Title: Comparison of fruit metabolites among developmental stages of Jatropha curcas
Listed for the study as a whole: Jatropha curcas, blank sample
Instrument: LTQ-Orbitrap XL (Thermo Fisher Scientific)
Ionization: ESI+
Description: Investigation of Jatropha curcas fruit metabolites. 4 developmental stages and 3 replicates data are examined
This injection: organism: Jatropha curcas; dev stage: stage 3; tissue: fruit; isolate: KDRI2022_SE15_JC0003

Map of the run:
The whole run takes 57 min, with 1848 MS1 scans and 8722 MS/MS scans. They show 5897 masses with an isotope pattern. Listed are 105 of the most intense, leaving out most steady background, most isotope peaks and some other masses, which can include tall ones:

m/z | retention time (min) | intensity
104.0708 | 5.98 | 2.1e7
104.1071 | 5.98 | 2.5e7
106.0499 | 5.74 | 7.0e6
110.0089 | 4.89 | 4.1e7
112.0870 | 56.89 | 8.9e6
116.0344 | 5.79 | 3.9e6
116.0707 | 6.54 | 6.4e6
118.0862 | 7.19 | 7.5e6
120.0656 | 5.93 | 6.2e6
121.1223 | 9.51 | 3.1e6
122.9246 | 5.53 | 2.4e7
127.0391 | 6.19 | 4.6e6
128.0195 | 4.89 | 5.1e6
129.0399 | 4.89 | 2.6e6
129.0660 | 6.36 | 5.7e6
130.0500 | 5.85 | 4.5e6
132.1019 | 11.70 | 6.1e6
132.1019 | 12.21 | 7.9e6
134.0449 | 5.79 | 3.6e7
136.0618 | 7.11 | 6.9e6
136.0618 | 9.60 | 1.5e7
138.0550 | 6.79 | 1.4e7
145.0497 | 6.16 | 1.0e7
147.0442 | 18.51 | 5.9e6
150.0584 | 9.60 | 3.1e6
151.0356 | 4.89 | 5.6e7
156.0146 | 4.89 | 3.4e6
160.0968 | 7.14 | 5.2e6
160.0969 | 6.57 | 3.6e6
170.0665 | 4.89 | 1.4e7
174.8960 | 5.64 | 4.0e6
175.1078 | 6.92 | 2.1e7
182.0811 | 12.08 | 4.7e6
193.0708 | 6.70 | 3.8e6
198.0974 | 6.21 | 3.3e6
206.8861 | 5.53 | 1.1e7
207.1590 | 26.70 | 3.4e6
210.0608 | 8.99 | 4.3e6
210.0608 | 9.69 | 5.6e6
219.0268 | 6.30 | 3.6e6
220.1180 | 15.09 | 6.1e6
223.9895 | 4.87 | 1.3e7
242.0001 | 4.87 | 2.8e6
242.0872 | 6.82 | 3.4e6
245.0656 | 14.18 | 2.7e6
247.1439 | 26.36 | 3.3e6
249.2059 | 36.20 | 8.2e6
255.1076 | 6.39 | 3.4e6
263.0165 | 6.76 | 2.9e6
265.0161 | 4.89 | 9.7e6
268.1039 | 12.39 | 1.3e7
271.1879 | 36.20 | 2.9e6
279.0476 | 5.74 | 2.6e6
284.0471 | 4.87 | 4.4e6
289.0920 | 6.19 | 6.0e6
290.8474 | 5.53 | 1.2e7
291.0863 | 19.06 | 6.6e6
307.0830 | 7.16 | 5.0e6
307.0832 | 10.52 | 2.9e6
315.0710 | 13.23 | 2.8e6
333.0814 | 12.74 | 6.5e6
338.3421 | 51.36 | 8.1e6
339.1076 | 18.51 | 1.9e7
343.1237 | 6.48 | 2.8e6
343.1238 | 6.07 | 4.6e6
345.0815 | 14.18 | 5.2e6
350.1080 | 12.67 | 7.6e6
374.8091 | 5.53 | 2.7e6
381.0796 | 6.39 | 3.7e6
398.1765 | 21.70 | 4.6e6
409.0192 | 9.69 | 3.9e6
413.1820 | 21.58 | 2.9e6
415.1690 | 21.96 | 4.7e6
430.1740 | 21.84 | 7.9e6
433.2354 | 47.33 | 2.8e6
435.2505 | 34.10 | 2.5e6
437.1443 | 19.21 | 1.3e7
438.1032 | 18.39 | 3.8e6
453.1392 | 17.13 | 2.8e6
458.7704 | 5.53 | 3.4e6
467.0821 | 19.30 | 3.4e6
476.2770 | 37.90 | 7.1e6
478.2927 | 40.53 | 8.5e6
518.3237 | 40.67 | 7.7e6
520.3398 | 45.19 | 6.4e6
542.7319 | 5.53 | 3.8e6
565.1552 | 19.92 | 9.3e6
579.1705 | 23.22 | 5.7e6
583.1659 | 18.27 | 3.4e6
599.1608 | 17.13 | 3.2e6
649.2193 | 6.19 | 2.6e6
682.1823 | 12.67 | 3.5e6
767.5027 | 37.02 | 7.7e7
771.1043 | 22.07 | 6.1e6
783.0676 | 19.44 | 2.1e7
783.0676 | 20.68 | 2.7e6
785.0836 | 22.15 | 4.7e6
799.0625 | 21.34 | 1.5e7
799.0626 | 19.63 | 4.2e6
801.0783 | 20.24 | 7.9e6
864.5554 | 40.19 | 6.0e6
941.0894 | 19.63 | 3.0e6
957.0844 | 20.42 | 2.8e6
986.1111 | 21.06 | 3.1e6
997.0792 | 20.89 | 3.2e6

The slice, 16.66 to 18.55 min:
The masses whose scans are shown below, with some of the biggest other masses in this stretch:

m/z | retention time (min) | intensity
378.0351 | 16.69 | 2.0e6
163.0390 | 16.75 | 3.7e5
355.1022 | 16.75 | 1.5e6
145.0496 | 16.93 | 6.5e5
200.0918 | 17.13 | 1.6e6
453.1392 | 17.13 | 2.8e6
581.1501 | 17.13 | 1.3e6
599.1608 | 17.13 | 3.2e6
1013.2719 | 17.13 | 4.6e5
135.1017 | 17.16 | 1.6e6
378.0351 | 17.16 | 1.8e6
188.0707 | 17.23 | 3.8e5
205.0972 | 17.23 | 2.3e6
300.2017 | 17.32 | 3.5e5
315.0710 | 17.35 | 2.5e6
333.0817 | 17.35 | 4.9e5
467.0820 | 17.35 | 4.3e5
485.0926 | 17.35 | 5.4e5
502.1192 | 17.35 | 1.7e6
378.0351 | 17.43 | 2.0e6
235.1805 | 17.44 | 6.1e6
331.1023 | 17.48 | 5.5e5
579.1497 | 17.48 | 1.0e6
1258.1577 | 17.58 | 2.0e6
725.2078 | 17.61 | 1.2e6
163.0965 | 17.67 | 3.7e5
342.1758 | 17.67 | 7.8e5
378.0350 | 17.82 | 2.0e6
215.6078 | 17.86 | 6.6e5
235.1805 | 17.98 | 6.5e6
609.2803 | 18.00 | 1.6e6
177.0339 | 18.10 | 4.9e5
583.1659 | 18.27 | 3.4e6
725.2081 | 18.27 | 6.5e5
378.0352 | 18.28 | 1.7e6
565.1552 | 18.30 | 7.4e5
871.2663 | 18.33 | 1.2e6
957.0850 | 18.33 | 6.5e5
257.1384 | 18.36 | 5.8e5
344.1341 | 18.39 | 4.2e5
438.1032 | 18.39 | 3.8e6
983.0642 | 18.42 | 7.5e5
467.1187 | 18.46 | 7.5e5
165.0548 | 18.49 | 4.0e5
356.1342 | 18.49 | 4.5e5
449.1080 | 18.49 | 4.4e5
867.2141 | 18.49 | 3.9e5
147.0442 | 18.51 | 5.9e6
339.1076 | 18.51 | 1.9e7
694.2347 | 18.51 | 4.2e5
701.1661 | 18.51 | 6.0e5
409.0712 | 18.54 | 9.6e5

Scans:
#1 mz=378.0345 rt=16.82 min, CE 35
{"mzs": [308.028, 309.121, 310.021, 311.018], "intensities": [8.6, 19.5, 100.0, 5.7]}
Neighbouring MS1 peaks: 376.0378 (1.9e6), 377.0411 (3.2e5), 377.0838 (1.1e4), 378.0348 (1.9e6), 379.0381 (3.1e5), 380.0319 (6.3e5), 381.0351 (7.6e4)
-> Likely inorganic or metal-containing ion. This scan alone may not settle the call.

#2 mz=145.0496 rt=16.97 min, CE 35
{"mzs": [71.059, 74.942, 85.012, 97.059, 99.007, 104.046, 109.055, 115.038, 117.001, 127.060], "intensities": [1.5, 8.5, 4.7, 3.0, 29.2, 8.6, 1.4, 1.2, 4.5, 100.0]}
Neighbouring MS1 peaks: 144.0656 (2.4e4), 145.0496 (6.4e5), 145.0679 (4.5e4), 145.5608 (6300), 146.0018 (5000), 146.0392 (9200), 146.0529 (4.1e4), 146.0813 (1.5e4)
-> Tentative composition C6H9O4+. Some main peaks are unassigned, so the spectrum may be mixed.

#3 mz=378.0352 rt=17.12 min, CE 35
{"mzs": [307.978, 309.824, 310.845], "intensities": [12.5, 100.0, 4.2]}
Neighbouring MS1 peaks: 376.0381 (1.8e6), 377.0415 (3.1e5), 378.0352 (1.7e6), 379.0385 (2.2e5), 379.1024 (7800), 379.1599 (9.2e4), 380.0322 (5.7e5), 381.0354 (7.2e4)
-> Likely inorganic or metal-containing ion. This scan alone may not settle the call.

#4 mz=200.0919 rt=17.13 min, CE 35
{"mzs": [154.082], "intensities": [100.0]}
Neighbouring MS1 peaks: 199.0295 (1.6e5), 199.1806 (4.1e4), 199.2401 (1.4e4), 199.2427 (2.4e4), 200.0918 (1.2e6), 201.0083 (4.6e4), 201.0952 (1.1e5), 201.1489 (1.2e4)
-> The ion is C9H14NO4+. This scan alone may not settle the call. Some main peaks are unassigned, so the spectrum may be mixed.

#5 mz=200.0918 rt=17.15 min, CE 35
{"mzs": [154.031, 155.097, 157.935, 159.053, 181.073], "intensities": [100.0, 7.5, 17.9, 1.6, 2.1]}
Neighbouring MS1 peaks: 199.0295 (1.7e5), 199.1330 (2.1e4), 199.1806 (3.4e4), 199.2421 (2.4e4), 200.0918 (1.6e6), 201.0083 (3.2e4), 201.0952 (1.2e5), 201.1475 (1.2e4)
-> Tentative composition C9H14NO4+. This scan alone may not settle the call. Some main peaks are unassigned, so the spectrum may be mixed.

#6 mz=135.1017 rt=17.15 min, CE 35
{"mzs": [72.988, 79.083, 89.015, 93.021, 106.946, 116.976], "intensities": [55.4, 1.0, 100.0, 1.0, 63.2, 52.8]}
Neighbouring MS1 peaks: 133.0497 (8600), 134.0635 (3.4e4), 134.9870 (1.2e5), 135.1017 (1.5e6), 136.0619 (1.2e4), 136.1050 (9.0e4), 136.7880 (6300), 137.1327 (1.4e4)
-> Tentative composition C6H15O3+. Some main peaks are unassigned, so the spectrum may be mixed.

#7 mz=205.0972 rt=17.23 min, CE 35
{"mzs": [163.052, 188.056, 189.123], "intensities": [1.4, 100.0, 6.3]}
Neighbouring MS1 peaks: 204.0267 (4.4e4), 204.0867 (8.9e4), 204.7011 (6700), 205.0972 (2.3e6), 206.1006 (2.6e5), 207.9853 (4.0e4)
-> Tentative composition C11H13N2O2+. This scan alone may not settle the call. Some main peaks are unassigned, so the spectrum may be mixed.

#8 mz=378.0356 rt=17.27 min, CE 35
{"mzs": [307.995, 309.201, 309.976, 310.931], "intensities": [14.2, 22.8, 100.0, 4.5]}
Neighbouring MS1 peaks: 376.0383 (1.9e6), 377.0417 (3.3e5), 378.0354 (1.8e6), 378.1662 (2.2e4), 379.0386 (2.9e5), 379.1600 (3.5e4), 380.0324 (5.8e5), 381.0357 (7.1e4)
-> Likely inorganic or metal-containing ion. This scan alone may not settle the call.

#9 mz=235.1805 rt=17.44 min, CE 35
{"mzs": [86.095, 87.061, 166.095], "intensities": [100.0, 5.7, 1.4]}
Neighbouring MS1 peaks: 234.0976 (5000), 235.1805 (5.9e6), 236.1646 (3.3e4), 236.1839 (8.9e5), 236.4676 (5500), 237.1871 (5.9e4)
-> Tentative composition C14H23N2O+.
Annotated peaks:
86.095 C5H12N+

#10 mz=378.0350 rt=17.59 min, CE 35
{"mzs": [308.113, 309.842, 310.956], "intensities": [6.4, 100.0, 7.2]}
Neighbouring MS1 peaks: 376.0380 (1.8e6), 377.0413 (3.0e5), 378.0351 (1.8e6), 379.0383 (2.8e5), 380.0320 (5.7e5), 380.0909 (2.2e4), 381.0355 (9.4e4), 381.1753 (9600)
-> Likely inorganic or metal-containing ion. This scan alone may not settle the call.

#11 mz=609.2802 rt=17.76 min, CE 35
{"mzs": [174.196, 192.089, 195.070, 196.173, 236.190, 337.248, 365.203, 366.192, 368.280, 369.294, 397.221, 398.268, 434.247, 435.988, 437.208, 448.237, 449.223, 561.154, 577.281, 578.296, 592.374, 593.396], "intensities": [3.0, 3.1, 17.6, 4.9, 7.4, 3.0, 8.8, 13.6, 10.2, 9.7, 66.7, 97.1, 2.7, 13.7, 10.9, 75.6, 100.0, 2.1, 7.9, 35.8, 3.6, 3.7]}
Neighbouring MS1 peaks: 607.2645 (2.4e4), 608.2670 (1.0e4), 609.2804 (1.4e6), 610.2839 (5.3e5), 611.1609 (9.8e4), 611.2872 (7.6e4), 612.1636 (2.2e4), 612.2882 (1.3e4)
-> [M+H]+ of C33H40N2O9; best candidate, uncertain: Reserpine, COC(=O)C1C2CC3c4[nH]c5cc(OC)ccc5c4CCN3CC2CC(OC(=O)c2cc(OC)c(OC)c(OC)c2)C1OC. This scan alone may not settle the call.
Ranked candidates for C33H40N2O9 [M+H]+:
Reserpine, COC(=O)C1C2CC3c4[nH]c5cc(OC)ccc5c4CCN3CC2CC(OC(=O)c2cc(OC)c(OC)c(OC)c2)C1OC 0.52
Methoserpidine, COC(=O)C1C2CC3c4[nH]c5ccc(OC)cc5c4CCN3CC2CC(OC(=O)c2cc(OC)c(OC)c(OC)c2)C1OC 0.05
none of these 0.43
Annotated peaks:
449.223 C30H29N2O2+
398.268 C25H36NO3+
366.192 C19H28NO6+
365.203 C26H25N2+

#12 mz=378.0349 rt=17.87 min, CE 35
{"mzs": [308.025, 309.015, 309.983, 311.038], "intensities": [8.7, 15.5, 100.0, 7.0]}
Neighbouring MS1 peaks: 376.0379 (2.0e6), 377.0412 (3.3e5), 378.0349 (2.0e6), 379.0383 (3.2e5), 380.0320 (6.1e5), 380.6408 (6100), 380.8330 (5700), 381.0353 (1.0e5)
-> Likely inorganic or metal-containing ion. This scan alone may not settle the call.

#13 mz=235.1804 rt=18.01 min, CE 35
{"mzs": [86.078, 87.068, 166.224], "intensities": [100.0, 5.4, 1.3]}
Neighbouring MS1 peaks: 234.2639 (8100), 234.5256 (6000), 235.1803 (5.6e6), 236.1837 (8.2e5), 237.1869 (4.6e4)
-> Tentative composition C14H23N2O+. Some main peaks are unassigned, so the spectrum may be mixed.

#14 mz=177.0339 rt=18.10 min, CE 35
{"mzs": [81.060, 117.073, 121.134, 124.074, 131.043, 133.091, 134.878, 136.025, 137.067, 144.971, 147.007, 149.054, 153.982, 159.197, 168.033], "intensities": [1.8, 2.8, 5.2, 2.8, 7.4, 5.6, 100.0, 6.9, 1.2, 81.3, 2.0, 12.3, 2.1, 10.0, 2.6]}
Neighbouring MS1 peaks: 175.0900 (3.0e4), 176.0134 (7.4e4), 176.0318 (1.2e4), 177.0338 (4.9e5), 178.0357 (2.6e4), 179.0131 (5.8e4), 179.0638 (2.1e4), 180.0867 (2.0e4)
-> Likely inorganic or metal-containing ion. This scan alone may not settle the call.

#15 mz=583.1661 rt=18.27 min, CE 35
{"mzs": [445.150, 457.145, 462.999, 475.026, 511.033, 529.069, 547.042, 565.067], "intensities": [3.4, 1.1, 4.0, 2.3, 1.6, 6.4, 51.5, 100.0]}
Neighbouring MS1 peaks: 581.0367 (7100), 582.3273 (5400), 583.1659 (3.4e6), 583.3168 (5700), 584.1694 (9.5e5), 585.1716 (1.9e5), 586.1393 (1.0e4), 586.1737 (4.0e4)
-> Tentative composition C26H31O15+. This ion alone may not settle the call. Some main peaks are unassigned, so the spectrum may be mixed.

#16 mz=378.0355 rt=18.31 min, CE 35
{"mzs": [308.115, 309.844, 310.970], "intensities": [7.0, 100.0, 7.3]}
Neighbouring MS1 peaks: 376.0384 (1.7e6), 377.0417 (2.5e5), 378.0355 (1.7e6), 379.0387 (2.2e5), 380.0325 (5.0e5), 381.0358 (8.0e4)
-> Likely inorganic or metal-containing ion. This scan alone may not settle the call.

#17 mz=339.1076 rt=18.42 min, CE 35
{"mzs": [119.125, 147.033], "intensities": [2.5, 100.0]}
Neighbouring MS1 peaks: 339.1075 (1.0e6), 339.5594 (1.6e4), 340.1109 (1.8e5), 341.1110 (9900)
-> Likely siloxane background ion. This scan alone may not settle the call.

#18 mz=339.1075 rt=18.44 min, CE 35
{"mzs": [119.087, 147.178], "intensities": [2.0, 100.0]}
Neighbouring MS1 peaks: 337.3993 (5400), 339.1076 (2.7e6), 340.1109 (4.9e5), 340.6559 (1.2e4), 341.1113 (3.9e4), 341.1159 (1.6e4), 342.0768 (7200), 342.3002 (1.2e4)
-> Likely siloxane background ion. This scan alone may not settle the call.

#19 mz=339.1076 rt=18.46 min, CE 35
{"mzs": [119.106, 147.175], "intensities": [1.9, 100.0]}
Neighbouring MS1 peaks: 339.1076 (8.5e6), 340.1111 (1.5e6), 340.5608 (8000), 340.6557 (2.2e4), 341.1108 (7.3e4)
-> Likely siloxane background ion. This scan alone may not settle the call.

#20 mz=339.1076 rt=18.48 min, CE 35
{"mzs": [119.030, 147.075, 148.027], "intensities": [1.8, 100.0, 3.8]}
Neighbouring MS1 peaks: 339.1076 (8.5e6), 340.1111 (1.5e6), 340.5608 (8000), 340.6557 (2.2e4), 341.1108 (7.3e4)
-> Likely siloxane background ion. This scan alone may not settle the call.

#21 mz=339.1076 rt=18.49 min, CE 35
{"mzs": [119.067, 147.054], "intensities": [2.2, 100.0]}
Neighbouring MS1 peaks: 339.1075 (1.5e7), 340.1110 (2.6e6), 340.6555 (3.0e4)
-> Likely siloxane background ion. This scan alone may not settle the call.

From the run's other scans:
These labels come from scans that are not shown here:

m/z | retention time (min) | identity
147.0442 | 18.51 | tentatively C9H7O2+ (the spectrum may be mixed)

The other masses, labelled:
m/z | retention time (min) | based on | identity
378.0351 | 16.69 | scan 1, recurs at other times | probably an inorganic or metal-containing ion (perhaps background, or a peak's tail)
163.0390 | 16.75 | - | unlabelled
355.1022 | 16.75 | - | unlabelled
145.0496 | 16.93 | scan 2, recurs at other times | tentatively C6H9O4+ (the spectrum may be mixed) (perhaps background, or a peak's tail)
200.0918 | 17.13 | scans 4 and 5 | probably C9H14NO4+ (the spectrum may be mixed)
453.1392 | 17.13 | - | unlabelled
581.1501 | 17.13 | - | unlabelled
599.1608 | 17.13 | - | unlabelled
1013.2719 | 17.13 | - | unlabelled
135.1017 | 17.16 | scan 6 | tentatively C6H15O3+ (the spectrum may be mixed)
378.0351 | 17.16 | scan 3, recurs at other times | probably an inorganic or metal-containing ion (perhaps background, or a peak's tail)
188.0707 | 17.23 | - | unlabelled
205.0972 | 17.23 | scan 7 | tentatively C11H13N2O2+ (the spectrum may be mixed)
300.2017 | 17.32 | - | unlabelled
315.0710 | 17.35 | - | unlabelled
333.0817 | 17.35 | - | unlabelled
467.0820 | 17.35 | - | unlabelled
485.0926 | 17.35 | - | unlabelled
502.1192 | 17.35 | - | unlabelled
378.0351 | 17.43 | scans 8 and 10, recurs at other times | probably an inorganic or metal-containing ion (perhaps background, or a peak's tail)
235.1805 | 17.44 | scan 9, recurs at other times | tentatively C14H23N2O+ (perhaps background, or a peak's tail)
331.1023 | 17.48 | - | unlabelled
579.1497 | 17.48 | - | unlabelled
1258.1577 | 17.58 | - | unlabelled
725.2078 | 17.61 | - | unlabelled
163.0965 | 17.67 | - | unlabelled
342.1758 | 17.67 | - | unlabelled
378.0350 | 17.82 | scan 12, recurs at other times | probably an inorganic or metal-containing ion (perhaps background, or a peak's tail)
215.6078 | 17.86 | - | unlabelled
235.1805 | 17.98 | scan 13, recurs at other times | tentatively C14H23N2O+ (the spectrum may be mixed) (perhaps background, or a peak's tail)
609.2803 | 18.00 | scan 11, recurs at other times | tentatively Reserpine, C33H40N2O9 [M+H]+, often an added standard (perhaps background, or a peak's tail)
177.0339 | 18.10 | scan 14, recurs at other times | probably an inorganic or metal-containing ion (perhaps background, or a peak's tail)
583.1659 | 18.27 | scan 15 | tentatively C26H31O15+ (the spectrum may be mixed)
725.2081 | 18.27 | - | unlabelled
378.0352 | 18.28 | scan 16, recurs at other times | probably an inorganic or metal-containing ion (perhaps background, or a peak's tail)
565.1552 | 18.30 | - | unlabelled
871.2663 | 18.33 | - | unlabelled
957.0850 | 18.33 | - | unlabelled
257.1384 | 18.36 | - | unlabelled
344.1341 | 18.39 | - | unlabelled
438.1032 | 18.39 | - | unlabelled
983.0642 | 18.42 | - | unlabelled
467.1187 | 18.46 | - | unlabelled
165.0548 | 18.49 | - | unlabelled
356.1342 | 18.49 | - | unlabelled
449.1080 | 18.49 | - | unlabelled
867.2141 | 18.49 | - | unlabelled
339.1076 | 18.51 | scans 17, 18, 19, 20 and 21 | probably a siloxane background ion
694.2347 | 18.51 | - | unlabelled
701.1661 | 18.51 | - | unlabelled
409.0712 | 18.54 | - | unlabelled